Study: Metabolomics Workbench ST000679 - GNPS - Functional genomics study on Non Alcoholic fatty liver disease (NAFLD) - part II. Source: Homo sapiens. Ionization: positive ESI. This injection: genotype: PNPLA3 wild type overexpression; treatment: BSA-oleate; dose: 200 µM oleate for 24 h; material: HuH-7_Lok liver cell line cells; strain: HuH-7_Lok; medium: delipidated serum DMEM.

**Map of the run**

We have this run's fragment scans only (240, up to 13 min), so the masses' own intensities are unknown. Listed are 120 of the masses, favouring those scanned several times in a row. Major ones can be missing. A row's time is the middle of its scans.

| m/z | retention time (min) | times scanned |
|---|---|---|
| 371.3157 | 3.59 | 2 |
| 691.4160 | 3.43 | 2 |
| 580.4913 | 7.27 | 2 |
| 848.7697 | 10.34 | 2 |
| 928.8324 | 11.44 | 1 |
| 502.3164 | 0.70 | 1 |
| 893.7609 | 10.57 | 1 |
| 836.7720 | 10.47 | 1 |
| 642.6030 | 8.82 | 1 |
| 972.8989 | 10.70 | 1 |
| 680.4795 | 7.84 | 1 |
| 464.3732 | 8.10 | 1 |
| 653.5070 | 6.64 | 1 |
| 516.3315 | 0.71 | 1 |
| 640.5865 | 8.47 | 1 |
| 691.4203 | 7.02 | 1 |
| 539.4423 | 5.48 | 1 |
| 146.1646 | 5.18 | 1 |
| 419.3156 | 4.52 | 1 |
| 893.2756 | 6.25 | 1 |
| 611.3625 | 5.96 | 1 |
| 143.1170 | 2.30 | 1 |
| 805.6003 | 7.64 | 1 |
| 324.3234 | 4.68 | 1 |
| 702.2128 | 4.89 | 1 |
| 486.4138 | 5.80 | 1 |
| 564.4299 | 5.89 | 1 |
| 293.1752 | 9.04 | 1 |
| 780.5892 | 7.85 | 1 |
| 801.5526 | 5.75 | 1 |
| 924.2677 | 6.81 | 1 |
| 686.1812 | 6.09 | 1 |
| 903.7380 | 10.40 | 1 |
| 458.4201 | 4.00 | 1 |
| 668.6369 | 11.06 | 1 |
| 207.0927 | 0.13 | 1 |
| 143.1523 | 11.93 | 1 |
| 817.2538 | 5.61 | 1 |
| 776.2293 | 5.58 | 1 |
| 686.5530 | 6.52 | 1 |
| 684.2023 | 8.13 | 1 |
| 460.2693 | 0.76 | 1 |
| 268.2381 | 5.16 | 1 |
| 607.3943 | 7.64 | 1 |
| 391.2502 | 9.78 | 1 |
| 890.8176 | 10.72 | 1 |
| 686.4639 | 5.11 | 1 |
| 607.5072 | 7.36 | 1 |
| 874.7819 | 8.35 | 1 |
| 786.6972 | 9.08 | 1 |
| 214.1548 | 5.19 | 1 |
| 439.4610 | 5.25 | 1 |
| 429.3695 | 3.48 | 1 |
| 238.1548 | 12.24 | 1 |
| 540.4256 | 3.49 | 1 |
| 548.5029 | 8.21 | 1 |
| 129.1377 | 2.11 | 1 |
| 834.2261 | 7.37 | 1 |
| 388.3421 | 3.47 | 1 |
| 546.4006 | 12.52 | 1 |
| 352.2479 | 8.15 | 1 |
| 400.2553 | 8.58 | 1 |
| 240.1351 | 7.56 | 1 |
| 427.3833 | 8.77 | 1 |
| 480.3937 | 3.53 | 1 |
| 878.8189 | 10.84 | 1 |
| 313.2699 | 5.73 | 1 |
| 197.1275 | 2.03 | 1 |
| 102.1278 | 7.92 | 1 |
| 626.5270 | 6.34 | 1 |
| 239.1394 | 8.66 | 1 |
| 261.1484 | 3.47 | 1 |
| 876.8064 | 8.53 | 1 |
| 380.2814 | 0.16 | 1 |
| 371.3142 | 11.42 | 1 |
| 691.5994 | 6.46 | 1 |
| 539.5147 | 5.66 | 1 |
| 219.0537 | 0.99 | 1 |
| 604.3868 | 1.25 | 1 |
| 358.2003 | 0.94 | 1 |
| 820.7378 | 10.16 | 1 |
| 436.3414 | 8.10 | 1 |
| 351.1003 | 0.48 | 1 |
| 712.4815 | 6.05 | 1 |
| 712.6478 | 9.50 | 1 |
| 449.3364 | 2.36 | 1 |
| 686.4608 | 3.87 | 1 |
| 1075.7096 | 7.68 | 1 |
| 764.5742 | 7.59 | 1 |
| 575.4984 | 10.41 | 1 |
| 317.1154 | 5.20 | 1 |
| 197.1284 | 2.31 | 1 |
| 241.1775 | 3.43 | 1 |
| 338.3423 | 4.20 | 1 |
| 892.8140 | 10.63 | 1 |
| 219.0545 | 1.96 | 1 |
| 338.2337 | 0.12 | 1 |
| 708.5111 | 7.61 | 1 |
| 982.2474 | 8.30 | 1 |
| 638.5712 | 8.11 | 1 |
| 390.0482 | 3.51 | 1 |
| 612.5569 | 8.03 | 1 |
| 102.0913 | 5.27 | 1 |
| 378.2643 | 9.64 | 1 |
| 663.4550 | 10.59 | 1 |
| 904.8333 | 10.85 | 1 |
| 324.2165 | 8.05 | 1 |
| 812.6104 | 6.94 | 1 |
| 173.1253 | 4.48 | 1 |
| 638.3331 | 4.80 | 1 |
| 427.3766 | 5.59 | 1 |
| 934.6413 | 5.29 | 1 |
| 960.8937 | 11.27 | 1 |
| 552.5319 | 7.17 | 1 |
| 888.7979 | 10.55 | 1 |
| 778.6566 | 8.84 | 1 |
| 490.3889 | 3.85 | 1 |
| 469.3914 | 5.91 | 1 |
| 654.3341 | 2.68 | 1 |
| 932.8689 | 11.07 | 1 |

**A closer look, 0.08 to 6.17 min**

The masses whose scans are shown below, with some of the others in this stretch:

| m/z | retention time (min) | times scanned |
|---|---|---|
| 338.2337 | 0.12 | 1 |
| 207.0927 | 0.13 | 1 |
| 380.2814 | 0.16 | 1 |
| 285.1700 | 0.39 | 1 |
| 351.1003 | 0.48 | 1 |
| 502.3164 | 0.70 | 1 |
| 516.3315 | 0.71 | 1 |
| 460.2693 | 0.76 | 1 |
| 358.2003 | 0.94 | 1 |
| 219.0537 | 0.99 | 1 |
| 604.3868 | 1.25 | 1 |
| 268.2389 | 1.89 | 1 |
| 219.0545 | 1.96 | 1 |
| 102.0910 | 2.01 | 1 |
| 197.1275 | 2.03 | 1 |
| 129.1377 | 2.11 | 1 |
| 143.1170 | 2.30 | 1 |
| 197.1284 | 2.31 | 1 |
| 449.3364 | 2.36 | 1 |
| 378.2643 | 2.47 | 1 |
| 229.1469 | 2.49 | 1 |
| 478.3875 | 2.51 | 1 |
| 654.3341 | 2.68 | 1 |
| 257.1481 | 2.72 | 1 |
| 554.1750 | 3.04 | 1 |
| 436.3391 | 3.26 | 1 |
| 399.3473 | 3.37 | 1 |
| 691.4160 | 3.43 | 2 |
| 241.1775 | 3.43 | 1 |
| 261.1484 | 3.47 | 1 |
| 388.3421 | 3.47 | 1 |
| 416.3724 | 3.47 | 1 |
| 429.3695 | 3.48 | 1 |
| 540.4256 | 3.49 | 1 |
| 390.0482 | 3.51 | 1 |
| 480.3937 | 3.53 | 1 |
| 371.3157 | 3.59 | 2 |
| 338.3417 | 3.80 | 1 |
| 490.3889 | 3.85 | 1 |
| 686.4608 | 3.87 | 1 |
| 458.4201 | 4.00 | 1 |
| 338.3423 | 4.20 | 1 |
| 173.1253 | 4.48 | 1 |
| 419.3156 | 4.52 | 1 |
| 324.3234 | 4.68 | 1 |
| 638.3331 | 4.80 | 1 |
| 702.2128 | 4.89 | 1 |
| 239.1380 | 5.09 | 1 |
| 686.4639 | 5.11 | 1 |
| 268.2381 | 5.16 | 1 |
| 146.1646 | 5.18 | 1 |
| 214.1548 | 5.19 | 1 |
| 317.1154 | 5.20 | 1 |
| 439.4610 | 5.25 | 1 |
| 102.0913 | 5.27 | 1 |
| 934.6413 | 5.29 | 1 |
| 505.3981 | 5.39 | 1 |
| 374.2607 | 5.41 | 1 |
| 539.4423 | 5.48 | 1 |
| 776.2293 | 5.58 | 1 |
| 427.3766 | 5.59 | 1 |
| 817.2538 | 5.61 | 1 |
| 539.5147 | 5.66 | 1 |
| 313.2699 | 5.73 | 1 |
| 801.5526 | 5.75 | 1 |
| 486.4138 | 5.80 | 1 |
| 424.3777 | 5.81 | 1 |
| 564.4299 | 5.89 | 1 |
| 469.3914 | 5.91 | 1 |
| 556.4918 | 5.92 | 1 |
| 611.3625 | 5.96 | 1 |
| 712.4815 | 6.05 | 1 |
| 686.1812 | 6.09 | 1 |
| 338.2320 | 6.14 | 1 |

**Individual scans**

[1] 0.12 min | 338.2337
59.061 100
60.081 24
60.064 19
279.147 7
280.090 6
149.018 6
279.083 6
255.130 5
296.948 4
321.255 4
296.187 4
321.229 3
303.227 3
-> Small ions: 60.081 C3H10N+, 59.061 C2H7N2+. Formula: undetermined. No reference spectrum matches.

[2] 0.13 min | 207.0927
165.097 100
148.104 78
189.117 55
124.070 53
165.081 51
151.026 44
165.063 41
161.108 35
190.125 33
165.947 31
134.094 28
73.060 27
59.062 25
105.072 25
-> Formula: undetermined. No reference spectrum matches.

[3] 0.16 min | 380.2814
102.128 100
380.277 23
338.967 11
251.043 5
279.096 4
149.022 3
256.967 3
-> Small ions: 102.128 C6H16N+. Candidate ion formulas, none certain: C22H38NO4+, score 0.11. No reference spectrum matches.

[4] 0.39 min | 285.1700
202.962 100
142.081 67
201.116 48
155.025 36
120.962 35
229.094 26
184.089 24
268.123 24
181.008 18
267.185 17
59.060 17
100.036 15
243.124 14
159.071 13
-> Losses from the precursor: C3H6 to 243.124. Small ions: 59.060 C2H7N2+. Formula: undetermined. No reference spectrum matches.

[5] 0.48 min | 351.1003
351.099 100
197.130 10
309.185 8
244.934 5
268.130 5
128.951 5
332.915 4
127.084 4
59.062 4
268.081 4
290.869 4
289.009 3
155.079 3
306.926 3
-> Formula: undetermined. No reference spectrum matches.

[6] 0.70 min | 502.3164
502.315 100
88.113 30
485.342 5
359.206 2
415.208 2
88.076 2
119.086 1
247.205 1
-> Small ions: 88.113 C5H14N+, 88.076 C4H10NO+. Candidate ion formulas, none certain: C29H44NO6+, score 0.42; C22H49NO9P+, score 0.14. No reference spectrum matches.

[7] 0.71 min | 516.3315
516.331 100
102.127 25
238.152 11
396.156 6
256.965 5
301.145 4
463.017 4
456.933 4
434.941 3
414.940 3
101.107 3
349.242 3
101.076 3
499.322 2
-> Small ions: 102.127 C6H16N+, 101.107 C5H13N2+. Formula: undetermined. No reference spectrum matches.

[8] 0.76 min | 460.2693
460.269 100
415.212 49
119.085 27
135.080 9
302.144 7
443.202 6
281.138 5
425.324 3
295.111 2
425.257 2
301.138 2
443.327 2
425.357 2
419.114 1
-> Tentative composition C26H38NO6+. Confidence 0.59.
Annotated peaks:
- 460.269: C26H38NO6+ (precursor)
- 415.212: C24H31O6+ loss of C2H7N
- 281.138: C15H21O5+ loss of C11H17NO
- 135.080: C9H11O+
- 119.085: C9H11+

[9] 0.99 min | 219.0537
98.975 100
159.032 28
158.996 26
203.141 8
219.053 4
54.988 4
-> Reads as metal adduct ion. Confidence 0.60.

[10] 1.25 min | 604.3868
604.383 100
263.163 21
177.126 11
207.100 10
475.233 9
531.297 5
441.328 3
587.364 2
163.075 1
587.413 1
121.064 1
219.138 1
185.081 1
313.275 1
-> [M+NH4]+ of C34H50O8, probably Cc1cc(CCC(=O)OCCOCCOCCOC(=O)CCc2cc(C)c(O)c(C(C)(C)C)c2)cc(C(C)(C)C)c1O. Confidence 0.81. Class: Benzene and substituted derivatives.
Possible structures for C34H50O8 [M+NH4]+ (probability):
- Cc1cc(CCC(=O)OCCOCCOCCOC(=O)CCc2cc(C)c(O)c(C(C)(C)C)c2)cc(C(C)(C)C)c1O: 0.81
- Cc1cc(O)c(C(C)(C)C)cc1CCC(=O)OCCOCCOCCOC(=O)CCc1cc(C(C)(C)C)c(O)cc1C: 0.05
- not listed: 0.14
Annotated peaks:
- 604.383: C34H54NO8+ (precursor)
- 531.297: C30H43O8+ loss of C4H11N
- 475.233: C26H35O8+ loss of C8H19N
- 263.163: C16H23O3+ (*CCOC(=O)CCc1cc(C)c(O)c(C(C)(C)C)c1)
- 219.138: C14H19O2+ (*C(=O)CCc1cc(C)c(O)c(C(C)(C)C)c1)
- 207.100: C12H15O3+
- 177.126: C12H17O+ (*Cc1cc(C)c(O)c(C(C)(C)C)c1)
- 163.075: C10H11O2+
- 121.064: C8H9O+

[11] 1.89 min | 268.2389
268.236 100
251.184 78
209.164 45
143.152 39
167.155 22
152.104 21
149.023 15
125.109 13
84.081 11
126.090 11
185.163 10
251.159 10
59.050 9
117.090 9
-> Losses from the precursor: C3H9N to 209.164. Small ions: 167.155 C10H19N2+, 125.109 C7H13N2+, 84.081 C5H10N+, 59.050 C3H7O+. Formula: undetermined. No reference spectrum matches.

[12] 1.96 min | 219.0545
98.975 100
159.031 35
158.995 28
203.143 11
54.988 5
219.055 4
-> Reads as metal adduct ion. Confidence 0.60.

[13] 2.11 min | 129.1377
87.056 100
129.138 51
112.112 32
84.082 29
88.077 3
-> Losses from the precursor: NH3 to 112.112. Small ions: 112.112 C7H14N+, 84.082 C5H10N+. Formula: undetermined. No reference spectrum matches.

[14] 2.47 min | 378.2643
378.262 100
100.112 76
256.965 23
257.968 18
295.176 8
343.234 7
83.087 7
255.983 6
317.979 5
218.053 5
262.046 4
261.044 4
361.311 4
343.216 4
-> Ion C22H36NO4+, likely [M+H]+ of C22H35NO4; structure open. Confidence 0.79. Class: Benzene and substituted derivatives.
Possible structures for C22H35NO4 [M+H]+ (probability):
- CCCCCCCCOC(=O)c1ccccc1C(=O)OCCN(CC)CC: 0.16
- not listed: 0.84
Annotated peaks:
- 378.262: C22H36NO4+ (precursor)
- 100.112: C6H14N+
- 83.087: C6H11+

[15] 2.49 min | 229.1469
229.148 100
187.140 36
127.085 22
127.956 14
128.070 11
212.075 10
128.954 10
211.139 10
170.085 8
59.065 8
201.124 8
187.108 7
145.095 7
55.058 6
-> Formula: undetermined. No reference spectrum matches.

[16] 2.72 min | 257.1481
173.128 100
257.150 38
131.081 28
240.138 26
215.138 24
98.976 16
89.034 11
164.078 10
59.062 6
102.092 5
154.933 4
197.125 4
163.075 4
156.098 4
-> Losses from the precursor: C2H2O to 215.138. Small ions: 102.092 C5H12NO+, 59.062 C2H7N2+. Candidate ion formulas, none certain: C12H21N2O4+, score 0.11. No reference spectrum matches.

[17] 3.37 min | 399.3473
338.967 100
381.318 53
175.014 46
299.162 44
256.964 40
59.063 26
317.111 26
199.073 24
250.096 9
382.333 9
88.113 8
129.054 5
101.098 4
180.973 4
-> Tentative composition C24H47O4+. This ion alone may not settle the call.

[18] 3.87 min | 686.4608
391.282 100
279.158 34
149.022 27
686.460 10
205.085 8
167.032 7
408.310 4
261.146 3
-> Tentative composition C40H64NO8+. This ion alone may not settle the call. Confidence 0.79.
Annotated peaks:
- 686.460: C40H64NO8+ (precursor)
- 408.310: C24H42NO4+
- 391.282: C24H39O4+
- 279.158: C16H23O4+
- 205.085: C12H13O3+
- 167.032: C8H7O4+
- 149.022: C8H5O3+

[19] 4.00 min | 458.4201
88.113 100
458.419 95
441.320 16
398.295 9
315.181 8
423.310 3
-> Small ions: 88.113 C5H14N+. Candidate ion formulas, none certain: C27H56NO4+, score 0.70. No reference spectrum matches.

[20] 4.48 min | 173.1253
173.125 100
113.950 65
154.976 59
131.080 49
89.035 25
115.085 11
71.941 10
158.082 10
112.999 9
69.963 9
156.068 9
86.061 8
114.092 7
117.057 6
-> Small ions: 131.080 C5H11N2O2+, 115.085 C5H11N2O+. Formula: undetermined. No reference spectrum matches.

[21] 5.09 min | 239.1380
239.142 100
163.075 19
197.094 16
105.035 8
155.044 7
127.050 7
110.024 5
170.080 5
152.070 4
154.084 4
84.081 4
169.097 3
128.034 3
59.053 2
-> Small ions: 128.034 C5H6NO3+, 110.024 C5H4NO2+, 84.081 C5H10N+. Formula: undetermined. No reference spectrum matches.

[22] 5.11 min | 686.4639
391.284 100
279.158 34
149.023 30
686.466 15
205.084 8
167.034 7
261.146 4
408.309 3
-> Tentative composition C40H64NO8+. This ion alone may not settle the call. Confidence 0.68.
Annotated peaks:
- 686.466: C40H64NO8+ (precursor)
- 391.284: C24H39O4+
- 279.158: C16H23O4+
- 205.084: C12H13O3+
- 167.034: C8H7O4+
- 149.023: C8H5O3+

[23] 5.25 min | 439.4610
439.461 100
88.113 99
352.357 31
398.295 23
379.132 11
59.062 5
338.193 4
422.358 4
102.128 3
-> Tentative composition C28H59N2O+. Confidence 0.70.
Annotated peaks:
- 439.461: C28H59N2O+ (precursor)
- 352.357: C23H46NO+ loss of C5H13N
- 88.113: C5H14N+
- 59.062: C2H7N2+

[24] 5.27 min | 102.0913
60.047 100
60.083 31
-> Tentative composition C5H12NO+. Some main peaks are unassigned, so the spectrum may be mixed.

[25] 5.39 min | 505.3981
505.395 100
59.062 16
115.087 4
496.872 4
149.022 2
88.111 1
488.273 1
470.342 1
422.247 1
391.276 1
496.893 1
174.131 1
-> Small ions: 115.087 C5H11N2O+, 88.111 C5H14N+. Formula: undetermined. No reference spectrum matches.

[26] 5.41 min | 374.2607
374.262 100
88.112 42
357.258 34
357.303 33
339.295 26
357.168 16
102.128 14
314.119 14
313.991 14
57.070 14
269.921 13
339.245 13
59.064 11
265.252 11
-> Small ions: 102.128 C6H16N+, 88.112 C5H14N+, 57.070 C4H9+. Formula: undetermined. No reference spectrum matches.

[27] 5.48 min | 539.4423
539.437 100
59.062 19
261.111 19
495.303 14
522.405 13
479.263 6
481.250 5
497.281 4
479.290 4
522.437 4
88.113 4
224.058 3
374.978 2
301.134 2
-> Composition C31H59N2O5+; not identified further. This ion alone may not settle the call.

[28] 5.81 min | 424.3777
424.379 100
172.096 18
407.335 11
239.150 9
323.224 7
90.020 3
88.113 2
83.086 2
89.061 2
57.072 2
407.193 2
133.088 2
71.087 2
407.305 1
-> Candidate ion formulas, none certain: C26H50NO3+, score 0.63. If right, neutral C26H49NO3, [M+H]+. Under C26H50NO3+: fragments: 172.096 C8H14NO3+, 90.020 C2H4NO3+, 88.113 C5H14N+, 83.086 C6H11+. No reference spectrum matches.

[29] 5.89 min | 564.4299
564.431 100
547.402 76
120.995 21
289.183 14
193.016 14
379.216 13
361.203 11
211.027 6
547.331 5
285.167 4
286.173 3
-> [M+NH4]+ of C30H58O6S; a weak lead is Propanoic acid, 3,3'-sulfonylbis-, didodecyl ester, CCCCCCCCCCCCOC(=O)CCS(=O)(=O)CCC(=O)OCCCCCCCCCCCC or something close to it. Confidence 0.61.
Annotated peaks:
- 564.431: C30H62NO6S+ (precursor)
- 547.402: C30H59O6S+ loss of NH3
- 379.216: C18H35O6S+ loss of C12H27N
- 289.183: C15H29O3S+
- 211.027: C6H11O6S+
- 193.016: C6H9O5S+
- 120.995: C3H5O3S+

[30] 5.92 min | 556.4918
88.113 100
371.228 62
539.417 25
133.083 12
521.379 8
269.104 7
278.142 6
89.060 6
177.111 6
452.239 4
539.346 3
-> Small ions: 89.060 C4H9O2+, 88.113 C5H14N+. Formula: undetermined. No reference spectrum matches.

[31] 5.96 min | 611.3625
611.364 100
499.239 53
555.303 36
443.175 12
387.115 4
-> Tentative composition C40H52O3P+. Confidence 0.66. Class: Benzene and substituted derivatives.
Possible structures for C40H51O3P [M+H]+ (probability):
- CC(C)(C)c1ccc(OP(Oc2ccc(-c3ccccc3)cc2)Oc2ccc(C(C)(C)C)cc2C(C)(C)C)c(C(C)(C)C)c1 (in silico): 0.10
- not listed: 0.90
Annotated peaks:
- 611.364: C40H52O3P+ (precursor)
- 555.303: C36H44O3P+ loss of C4H8
- 499.239: C32H36O3P+ loss of C8H16
- 443.175: C28H28O3P+ loss of C12H24
- 387.115: C24H20O3P+

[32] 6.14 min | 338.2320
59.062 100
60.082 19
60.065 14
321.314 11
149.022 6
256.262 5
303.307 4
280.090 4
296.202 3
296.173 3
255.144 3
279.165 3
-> Small ions: 60.082 C3H10N+, 59.062 C2H7N2+. Formula: undetermined. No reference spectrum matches.

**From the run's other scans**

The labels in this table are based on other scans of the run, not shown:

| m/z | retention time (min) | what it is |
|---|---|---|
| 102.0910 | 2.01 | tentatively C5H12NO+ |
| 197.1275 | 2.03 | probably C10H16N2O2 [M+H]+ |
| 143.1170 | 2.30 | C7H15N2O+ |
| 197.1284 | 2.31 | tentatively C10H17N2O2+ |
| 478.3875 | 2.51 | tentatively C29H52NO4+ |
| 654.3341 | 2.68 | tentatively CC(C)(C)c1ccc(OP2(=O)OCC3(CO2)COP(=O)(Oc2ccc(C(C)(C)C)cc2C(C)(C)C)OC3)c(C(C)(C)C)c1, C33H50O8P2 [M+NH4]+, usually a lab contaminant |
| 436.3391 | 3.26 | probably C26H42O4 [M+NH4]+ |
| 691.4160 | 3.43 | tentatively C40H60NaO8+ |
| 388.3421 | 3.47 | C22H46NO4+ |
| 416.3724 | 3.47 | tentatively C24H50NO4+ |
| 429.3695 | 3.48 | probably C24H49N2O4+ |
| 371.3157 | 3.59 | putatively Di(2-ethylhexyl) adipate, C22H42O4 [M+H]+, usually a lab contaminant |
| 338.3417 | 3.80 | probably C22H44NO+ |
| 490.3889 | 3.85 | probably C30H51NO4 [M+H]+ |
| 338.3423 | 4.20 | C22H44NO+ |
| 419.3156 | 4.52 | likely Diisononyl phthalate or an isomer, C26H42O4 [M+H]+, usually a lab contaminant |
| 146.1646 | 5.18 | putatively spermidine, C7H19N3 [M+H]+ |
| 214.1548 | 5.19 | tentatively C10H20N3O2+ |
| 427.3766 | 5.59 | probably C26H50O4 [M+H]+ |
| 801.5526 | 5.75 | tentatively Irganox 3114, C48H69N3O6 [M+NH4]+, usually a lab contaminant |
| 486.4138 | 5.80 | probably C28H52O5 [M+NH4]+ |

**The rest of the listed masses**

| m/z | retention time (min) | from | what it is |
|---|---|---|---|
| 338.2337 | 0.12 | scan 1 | unassigned |
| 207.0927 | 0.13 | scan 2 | unassigned |
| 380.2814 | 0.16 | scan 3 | unassigned |
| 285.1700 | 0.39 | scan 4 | unassigned |
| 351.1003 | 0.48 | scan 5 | unassigned |
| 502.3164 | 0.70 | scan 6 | unassigned |
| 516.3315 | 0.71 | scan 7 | unassigned |
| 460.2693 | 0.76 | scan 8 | tentatively C26H38NO6+ |
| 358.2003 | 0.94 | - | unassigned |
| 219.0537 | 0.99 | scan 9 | probably a metal adduct ion |
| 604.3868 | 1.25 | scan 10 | likely Cc1cc(CCC(=O)OCCOCCOCCOC(=O)CCc2cc(C)c(O)c(C(C)(C)C)c2)cc(C(C)(C)C)c1O, C34H50O8 [M+NH4]+, usually a lab contaminant |
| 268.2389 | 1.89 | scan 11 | unassigned |
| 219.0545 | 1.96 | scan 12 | probably a metal adduct ion |
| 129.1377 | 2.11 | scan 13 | unassigned |
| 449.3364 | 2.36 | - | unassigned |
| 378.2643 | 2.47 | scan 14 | probably C22H35NO4 [M+H]+ |
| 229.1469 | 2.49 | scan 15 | unassigned |
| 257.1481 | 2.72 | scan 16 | unassigned |
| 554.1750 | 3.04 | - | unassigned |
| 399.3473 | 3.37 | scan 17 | tentatively C24H47O4+ |
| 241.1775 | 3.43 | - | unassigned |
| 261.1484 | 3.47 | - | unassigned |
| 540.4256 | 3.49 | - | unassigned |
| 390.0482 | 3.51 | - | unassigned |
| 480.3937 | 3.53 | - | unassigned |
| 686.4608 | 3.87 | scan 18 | tentatively C40H64NO8+ |
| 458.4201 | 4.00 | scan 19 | unassigned |
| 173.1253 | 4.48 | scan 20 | unassigned |
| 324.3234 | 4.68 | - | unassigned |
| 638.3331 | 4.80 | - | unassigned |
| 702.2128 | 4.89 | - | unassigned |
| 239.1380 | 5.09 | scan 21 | unassigned |
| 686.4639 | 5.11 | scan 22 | tentatively C40H64NO8+ |
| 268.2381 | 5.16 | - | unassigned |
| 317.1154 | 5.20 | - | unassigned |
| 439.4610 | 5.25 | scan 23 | tentatively C28H59N2O+ |
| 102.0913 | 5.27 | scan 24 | tentatively C5H12NO+ (the spectrum may be mixed) |
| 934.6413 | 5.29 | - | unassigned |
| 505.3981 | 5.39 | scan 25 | unassigned |
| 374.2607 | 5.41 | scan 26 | unassigned |
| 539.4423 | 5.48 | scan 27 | probably C31H59N2O5+ |
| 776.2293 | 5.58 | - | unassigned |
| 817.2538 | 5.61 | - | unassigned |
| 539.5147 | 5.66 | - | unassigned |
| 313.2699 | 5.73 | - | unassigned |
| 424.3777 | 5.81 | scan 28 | unassigned |
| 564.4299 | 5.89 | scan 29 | tentatively Propanoic acid, 3,3'-sulfonylbis-, didodecyl ester or an isomer, C30H58O6S [M+NH4]+, usually a lab contaminant |
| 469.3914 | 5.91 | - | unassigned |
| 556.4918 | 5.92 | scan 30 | unassigned |
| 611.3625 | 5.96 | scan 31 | tentatively C40H52O3P+ |
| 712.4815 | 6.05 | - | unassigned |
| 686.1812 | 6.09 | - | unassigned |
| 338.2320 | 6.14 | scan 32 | unassigned |